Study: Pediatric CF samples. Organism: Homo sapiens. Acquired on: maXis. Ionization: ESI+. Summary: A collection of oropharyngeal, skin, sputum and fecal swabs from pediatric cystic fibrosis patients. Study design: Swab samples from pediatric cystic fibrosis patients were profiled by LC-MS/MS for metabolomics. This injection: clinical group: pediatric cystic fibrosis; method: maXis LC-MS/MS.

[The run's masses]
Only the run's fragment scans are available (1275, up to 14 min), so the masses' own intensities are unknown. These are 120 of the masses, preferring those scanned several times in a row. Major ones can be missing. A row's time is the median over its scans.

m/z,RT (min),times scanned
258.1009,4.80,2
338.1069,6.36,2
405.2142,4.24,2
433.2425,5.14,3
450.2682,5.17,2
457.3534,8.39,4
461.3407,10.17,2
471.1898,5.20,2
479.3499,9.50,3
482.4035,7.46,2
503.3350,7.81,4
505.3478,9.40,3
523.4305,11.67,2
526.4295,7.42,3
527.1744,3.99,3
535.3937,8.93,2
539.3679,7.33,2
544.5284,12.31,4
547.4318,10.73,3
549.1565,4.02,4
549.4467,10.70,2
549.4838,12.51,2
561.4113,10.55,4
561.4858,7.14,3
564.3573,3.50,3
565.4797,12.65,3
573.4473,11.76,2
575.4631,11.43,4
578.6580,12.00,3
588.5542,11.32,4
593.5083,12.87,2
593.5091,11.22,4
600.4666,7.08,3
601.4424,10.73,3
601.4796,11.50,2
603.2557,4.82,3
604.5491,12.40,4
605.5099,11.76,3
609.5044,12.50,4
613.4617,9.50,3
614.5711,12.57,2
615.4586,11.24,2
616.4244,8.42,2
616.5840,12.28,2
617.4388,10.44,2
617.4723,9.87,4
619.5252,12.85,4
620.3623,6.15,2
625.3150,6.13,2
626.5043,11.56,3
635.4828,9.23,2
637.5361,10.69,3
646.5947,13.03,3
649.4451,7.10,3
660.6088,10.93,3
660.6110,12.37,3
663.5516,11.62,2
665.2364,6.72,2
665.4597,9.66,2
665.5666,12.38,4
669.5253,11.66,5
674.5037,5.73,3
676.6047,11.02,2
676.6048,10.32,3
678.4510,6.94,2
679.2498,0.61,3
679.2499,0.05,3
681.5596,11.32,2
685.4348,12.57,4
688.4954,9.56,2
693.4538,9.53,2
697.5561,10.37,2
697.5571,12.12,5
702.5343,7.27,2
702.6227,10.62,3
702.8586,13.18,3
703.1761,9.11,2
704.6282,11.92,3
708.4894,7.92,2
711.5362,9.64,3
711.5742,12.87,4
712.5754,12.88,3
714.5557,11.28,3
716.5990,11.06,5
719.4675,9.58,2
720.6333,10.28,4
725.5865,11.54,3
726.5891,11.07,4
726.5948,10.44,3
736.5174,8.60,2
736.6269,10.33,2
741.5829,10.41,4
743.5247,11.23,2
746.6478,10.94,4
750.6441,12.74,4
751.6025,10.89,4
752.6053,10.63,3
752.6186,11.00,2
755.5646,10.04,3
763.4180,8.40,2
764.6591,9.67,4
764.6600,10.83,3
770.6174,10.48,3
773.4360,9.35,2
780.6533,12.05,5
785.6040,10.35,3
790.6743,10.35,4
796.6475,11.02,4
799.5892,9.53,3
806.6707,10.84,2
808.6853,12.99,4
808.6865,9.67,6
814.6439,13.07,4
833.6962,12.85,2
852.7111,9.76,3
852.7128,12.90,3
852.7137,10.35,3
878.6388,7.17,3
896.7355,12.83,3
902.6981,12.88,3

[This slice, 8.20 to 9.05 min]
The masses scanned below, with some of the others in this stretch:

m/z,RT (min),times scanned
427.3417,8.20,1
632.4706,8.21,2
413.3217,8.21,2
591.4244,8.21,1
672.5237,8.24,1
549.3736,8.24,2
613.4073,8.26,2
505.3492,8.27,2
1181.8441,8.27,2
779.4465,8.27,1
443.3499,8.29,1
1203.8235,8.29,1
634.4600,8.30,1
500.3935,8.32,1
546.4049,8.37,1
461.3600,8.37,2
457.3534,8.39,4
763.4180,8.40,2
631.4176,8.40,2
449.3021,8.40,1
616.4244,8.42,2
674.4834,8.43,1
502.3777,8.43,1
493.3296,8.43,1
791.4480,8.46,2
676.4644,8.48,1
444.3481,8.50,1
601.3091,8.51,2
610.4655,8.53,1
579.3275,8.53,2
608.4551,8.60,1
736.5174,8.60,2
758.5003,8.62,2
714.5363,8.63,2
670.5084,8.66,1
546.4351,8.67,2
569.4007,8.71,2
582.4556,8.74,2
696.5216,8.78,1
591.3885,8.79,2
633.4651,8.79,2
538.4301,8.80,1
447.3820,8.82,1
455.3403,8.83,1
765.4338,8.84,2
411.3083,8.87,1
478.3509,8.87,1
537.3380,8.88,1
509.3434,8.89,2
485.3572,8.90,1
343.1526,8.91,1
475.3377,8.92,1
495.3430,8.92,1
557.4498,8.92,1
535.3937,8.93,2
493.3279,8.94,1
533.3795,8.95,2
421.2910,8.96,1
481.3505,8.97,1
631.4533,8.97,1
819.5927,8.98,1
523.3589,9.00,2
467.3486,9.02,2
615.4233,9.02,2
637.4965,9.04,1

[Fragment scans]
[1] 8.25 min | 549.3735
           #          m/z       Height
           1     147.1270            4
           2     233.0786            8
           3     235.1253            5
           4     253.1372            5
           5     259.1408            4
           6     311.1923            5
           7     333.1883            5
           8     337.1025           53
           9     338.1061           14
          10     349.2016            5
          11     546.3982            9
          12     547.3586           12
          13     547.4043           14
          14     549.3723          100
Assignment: Best ion formula, uncertain: C30H54NaO7+. This ion alone may not settle the call.

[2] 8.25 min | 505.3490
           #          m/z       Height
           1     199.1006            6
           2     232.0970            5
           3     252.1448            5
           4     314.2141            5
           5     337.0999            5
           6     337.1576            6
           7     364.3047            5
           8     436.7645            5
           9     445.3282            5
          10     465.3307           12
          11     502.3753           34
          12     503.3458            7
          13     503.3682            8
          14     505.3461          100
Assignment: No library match. Formula: undetermined. Neutral losses: C2H4O2 to 445.3282.

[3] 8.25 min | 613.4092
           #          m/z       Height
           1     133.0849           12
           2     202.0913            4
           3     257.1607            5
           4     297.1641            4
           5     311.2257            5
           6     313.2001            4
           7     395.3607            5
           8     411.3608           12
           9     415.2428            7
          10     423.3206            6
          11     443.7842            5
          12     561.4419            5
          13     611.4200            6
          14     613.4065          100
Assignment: Best ion formula, uncertain: C35H58NaO7+. A better scan would help confirm this.

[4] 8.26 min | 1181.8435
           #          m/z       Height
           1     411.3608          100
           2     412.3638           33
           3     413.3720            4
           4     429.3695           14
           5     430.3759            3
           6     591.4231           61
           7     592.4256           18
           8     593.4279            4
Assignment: Assigned product ions: 429.3695 C29H49O2+, 411.3608 C29H47O+. The ion is C70H117O14+. Confidence 0.92. Likely class: Steroids and steroid derivatives.

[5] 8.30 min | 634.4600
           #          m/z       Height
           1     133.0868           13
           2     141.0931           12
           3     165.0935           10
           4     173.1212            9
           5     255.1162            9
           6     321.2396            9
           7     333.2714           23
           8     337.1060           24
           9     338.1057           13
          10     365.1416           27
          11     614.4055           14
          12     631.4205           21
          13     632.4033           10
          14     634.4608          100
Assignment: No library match. Formula: undetermined.

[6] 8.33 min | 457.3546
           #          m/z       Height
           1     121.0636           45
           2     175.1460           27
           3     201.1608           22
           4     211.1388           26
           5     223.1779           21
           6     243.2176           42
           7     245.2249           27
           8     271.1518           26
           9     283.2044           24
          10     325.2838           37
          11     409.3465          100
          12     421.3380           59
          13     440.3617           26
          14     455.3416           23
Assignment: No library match. Formula: undetermined.

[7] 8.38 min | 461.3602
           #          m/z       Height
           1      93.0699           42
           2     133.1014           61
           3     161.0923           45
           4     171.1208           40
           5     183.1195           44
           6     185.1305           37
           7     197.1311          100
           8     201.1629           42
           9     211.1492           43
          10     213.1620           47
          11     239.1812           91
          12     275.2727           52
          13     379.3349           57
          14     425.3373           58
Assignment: Fragments: 379.3349 C28H43+, 275.2727 C20H35+, 201.1629 C15H21+, 197.1311 C15H17+, 133.1014 C10H13+, 93.0699 C7H9+. Best ion formula, uncertain: C29H49O4+.

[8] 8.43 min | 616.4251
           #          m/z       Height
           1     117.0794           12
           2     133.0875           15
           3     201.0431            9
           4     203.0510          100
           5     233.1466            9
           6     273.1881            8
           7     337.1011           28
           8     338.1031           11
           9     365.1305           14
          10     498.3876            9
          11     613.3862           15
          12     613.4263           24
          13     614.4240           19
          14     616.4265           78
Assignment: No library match. Formula: undetermined.

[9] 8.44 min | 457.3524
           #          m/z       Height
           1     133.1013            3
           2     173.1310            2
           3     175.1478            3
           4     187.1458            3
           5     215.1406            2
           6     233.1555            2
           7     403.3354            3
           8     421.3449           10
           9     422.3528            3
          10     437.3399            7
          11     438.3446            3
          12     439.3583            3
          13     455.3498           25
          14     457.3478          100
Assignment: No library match. Formula: undetermined. Low-mass fragments fit 133.1013 C10H13+.

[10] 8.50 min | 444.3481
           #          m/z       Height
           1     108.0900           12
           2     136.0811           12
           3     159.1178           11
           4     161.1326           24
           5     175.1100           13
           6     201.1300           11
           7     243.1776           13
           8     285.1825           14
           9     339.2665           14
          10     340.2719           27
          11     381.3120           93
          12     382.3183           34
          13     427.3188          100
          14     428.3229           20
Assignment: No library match. Formula: undetermined. Low-mass fragments fit 161.1326 C12H17+.

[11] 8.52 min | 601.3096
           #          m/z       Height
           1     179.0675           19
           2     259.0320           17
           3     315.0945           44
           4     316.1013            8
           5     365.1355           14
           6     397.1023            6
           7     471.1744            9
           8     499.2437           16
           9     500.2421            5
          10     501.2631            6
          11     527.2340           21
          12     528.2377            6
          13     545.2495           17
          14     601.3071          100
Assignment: Fragment formulas: 527.2340 C24H41NaO9P+, 315.0945 C12H21NaO6P+. C28H51NaO10P+; most likely C28H51O10P as [M+Na]+. No structure assigned. Confidence 0.81.

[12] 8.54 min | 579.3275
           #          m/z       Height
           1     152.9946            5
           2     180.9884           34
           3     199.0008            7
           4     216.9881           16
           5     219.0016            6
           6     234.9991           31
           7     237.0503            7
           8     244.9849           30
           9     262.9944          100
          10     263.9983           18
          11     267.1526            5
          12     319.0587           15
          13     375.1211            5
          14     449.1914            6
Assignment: Appears at about the same time as scan 11, and together they fit one molecule, C28H51O10P, as [M+Na]+ there and [M+H]+ here. The ion is then C28H52O10P+.

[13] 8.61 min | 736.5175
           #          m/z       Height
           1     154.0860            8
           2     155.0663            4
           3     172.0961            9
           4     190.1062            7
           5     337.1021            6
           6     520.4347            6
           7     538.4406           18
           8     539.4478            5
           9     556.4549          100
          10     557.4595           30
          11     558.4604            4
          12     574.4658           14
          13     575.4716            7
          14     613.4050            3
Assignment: Peaks explained: 574.4658 C32H64NO7+, 556.4549 C32H62NO6+, 190.1062 C8H16NO4+, 172.0961 C8H14NO3+, 154.0860 C8H12NO2+. C38H74NO12+; most likely C38H73NO12 as [M+H]+. No structure assigned. Confidence 0.79.
Possible structures for C38H73NO12 [M+H]+ (probability): 0.13 CCCCCCCCCCCCCCCCCCCCCCC(O)C(=O)NC(COC1OC(CO)C(O)C(O)C1O)C(O)C(O)CCCC(=O)O (in silico) | 0.87 not listed

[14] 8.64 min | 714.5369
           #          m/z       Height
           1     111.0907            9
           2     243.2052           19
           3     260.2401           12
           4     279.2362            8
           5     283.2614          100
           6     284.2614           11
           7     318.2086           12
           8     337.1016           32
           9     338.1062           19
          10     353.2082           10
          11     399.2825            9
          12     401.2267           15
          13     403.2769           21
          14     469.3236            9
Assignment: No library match. Formula: undetermined. Low-mass fragments fit 111.0907 C6H11N2+.

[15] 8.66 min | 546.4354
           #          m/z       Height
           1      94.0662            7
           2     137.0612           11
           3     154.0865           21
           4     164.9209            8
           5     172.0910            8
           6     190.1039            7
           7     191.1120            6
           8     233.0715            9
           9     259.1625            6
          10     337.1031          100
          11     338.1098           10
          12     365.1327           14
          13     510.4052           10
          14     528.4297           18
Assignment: Best ion formula, uncertain: C30H60NO7+. Much of the strong signal is not assigned to this ion.

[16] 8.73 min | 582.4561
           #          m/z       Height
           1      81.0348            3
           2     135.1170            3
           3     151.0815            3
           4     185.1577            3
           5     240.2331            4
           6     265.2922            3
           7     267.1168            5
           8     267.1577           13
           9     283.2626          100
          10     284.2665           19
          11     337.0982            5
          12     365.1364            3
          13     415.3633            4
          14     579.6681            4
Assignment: Fragment formulas: 283.2626 C18H35O2+, 267.1577 C15H23O4+. Best ion formula, uncertain: C30H64NO9+. Confidence 0.58.

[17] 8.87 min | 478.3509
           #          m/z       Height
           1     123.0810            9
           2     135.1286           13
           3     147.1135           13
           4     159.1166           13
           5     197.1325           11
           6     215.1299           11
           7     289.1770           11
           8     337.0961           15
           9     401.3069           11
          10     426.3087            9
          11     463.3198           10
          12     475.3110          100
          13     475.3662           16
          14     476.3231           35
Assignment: Assigned product ions: 197.1325 C15H17+, 159.1166 C12H15+. Best ion formula, uncertain: C28H48NO5+. Much of the strong signal is not assigned to this ion.

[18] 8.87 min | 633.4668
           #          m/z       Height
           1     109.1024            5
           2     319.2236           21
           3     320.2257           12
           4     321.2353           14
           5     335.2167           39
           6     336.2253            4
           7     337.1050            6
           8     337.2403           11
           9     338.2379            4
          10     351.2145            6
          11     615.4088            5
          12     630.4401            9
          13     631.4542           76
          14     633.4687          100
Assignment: Best ion formula, uncertain: C36H66NaO7+. A better scan would help confirm this.

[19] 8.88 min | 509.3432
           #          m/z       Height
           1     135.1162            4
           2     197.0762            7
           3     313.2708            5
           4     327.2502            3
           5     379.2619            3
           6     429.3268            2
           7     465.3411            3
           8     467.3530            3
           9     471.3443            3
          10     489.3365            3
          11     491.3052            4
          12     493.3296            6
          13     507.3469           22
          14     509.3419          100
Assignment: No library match. Formula: undetermined. Neutral losses: HF to 489.3365. Low-mass fragments fit 135.1162 C10H15+.

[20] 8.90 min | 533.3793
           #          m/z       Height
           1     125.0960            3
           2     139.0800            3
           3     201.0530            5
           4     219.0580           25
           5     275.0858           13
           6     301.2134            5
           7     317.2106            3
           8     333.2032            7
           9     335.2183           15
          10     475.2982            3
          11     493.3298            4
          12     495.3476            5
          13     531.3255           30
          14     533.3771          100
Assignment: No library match. Formula: undetermined. Low-mass fragments fit 125.0960 C8H13O+.

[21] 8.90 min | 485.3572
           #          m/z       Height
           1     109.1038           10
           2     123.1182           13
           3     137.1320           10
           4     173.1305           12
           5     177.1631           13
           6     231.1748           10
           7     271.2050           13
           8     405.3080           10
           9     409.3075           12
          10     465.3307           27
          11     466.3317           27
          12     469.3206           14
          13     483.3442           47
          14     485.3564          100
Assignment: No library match. Formula: undetermined. Low-mass fragments fit 137.1320 C10H17+.

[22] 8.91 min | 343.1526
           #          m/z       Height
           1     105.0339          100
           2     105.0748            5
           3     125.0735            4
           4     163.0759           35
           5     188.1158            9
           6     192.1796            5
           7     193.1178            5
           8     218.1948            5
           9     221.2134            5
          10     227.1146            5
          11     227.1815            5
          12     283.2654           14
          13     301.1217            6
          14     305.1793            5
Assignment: [M+H]+ of C20H22O5; best candidate, uncertain: Di(propylene glycol) dibenzoate, CC(COCC(C)OC(=O)c1ccccc1)OC(=O)c1ccccc1. Confidence 0.56. Likely class: Benzene and substituted derivatives.
Possible structures for C20H22O5 [M+H]+ (probability): 0.56 Di(propylene glycol) dibenzoate, CC(COCC(C)OC(=O)c1ccccc1)OC(=O)c1ccccc1 | 0.13 3-(2-benzoyloxypropoxy)propyl benzoate, CC(COCCCOC(=O)c1ccccc1)OC(=O)c1ccccc1 | 0.11 2-(2-benzoyloxypropoxy)propyl benzoate, CC(COC(=O)c1ccccc1)OCC(C)OC(=O)c1ccccc1 | 0.20 not listed

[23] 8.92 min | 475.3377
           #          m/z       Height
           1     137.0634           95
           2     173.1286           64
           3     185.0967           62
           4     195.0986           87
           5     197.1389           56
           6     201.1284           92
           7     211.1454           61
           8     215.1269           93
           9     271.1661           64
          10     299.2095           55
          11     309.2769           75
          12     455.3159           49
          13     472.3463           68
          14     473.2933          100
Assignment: Best ion formula, uncertain: C29H47O5+. A better scan would help confirm this. Much of the strong signal is not assigned to this ion.

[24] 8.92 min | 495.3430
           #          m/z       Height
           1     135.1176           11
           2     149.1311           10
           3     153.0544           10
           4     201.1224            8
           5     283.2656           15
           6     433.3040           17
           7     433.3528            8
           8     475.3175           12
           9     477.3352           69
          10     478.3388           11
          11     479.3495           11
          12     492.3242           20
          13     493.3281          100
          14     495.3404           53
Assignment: Best ion formula, uncertain: C30H48NaO4+.

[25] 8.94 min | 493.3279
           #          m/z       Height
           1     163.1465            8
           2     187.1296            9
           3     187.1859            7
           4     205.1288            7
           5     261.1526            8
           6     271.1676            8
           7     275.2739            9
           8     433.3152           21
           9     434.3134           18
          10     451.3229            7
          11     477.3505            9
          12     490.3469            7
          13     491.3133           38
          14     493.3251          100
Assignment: Fragment formulas: 275.2739 C20H35+, 271.1676 C18H23O2+. Best ion formula, uncertain: C30H46NaO4+.

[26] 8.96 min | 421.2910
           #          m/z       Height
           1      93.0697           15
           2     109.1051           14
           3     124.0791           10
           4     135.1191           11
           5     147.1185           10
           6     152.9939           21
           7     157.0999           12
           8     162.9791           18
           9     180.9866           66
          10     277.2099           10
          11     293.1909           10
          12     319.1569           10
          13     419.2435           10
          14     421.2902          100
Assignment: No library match. Formula: undetermined. Low-mass fragments fit 157.0999 C12H13+, 93.0697 C7H9+.

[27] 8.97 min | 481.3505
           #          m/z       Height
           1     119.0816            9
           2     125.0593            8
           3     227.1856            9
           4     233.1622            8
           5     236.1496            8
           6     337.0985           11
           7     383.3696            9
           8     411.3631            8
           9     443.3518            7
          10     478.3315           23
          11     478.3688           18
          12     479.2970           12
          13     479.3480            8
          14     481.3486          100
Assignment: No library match. Formula: undetermined. Low-mass fragments fit 125.0593 C7H9O2+.

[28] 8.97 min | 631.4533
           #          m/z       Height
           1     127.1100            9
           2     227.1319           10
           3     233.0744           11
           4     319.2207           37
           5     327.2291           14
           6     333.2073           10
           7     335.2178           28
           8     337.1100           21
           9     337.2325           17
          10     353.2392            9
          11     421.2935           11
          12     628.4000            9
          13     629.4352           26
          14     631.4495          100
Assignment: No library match. Formula: undetermined.

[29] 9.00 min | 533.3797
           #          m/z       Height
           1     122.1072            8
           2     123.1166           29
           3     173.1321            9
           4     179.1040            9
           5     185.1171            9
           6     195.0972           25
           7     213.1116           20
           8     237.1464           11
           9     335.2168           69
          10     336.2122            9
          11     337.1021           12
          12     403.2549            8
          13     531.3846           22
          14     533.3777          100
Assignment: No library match. Formula: undetermined. Low-mass fragments fit 173.1321 C13H17+, 123.1166 C9H15+.

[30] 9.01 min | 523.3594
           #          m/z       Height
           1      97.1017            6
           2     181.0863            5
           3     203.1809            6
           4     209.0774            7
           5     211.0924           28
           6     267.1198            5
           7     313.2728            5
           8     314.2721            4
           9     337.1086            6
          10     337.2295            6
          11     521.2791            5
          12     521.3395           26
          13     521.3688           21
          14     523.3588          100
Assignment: Peaks explained: 211.0924 C9H16NaO4+, 209.0774 C9H14NaO4+, 97.1017 C7H13+. Best ion formula, uncertain: C28H52NaO7+.

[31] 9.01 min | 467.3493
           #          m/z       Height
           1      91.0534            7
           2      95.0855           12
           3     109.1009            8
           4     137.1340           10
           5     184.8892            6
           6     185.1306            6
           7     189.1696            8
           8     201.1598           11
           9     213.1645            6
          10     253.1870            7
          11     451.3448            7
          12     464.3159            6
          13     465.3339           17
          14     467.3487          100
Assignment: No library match. Formula: undetermined. Low-mass fragments fit 109.1009 C8H13+, 95.0855 C7H11+, 91.0534 C7H7+. Commonly read as 91.0534 (benzyl or tropylium), though other structures fit.

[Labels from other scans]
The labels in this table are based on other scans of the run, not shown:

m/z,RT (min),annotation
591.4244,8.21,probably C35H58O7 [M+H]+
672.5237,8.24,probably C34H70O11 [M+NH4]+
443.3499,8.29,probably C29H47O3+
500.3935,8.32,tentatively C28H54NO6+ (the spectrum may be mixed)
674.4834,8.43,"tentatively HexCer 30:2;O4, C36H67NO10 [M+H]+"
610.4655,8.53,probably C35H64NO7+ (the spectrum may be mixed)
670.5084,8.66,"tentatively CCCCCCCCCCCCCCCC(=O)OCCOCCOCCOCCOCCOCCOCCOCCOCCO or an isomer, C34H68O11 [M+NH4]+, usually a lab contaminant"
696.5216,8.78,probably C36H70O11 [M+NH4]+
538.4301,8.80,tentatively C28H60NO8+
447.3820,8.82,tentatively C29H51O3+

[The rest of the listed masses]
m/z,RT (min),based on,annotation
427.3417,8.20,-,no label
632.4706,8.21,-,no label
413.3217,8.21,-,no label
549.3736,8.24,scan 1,tentatively C30H54NaO7+
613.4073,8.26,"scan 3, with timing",probably [M+Na]+ of the molecule that gives 591.4244 (C35H58O7)
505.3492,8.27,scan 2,no label
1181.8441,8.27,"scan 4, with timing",probably [2M+H]+ of the molecule that gives 591.4244 (C35H58O7)
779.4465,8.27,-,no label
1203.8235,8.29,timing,probably [2M+Na]+ of the molecule that gives 591.4244 (C35H58O7)
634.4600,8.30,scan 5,no label
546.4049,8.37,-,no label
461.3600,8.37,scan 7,tentatively C29H49O4+
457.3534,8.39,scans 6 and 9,no label
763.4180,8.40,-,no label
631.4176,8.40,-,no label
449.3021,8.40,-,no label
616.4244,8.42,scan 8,no label
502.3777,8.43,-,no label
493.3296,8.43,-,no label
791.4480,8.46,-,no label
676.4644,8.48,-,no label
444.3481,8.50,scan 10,no label
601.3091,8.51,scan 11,probably C28H51O10P [M+Na]+
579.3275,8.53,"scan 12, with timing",probably [M+H]+ of the molecule that gives 601.3091 (C28H51O10P)
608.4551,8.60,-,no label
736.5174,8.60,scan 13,probably C38H73NO12 [M+H]+
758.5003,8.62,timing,probably [M+Na]+ of the molecule that gives 736.5174 (C38H73NO12)
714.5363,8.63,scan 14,no label
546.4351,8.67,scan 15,tentatively C30H60NO7+ (the spectrum may be mixed)
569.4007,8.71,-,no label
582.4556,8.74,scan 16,tentatively C30H64NO9+
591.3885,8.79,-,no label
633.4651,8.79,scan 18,tentatively C36H66NaO7+
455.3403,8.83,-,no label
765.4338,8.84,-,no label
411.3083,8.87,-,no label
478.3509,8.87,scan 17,tentatively C28H48NO5+ (the spectrum may be mixed)
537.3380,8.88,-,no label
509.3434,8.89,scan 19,no label
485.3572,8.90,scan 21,no label
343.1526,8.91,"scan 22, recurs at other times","tentatively Di(propylene glycol) dibenzoate, C20H22O5 [M+H]+, usually a lab contaminant (perhaps background, or a peak's tail)"
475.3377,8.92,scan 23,tentatively C29H47O5+ (the spectrum may be mixed)
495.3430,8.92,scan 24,tentatively C30H48NaO4+
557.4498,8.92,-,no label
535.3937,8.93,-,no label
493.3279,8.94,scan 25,tentatively C30H46NaO4+
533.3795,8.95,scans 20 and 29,no label
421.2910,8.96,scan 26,no label
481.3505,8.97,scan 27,no label
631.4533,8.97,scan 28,no label
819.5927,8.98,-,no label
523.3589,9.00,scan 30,tentatively C28H52NaO7+
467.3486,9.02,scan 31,no label
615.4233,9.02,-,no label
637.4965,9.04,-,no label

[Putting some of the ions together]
- At 8.21 min, 4 masses probably come from one molecule, C35H58O7: 591.4244 [M+H]+, 613.4073 [M+Na]+, 1181.8441 [2M+H]+ and 1203.8235 [2M+Na]+.
- At 8.51 min, 2 masses probably come from one molecule, C28H51O10P: 601.3091 [M+Na]+ and 579.3275 [M+H]+.
- At 8.60 min, 2 masses probably come from one molecule, C38H73NO12: 736.5174 [M+H]+ and 758.5003 [M+Na]+.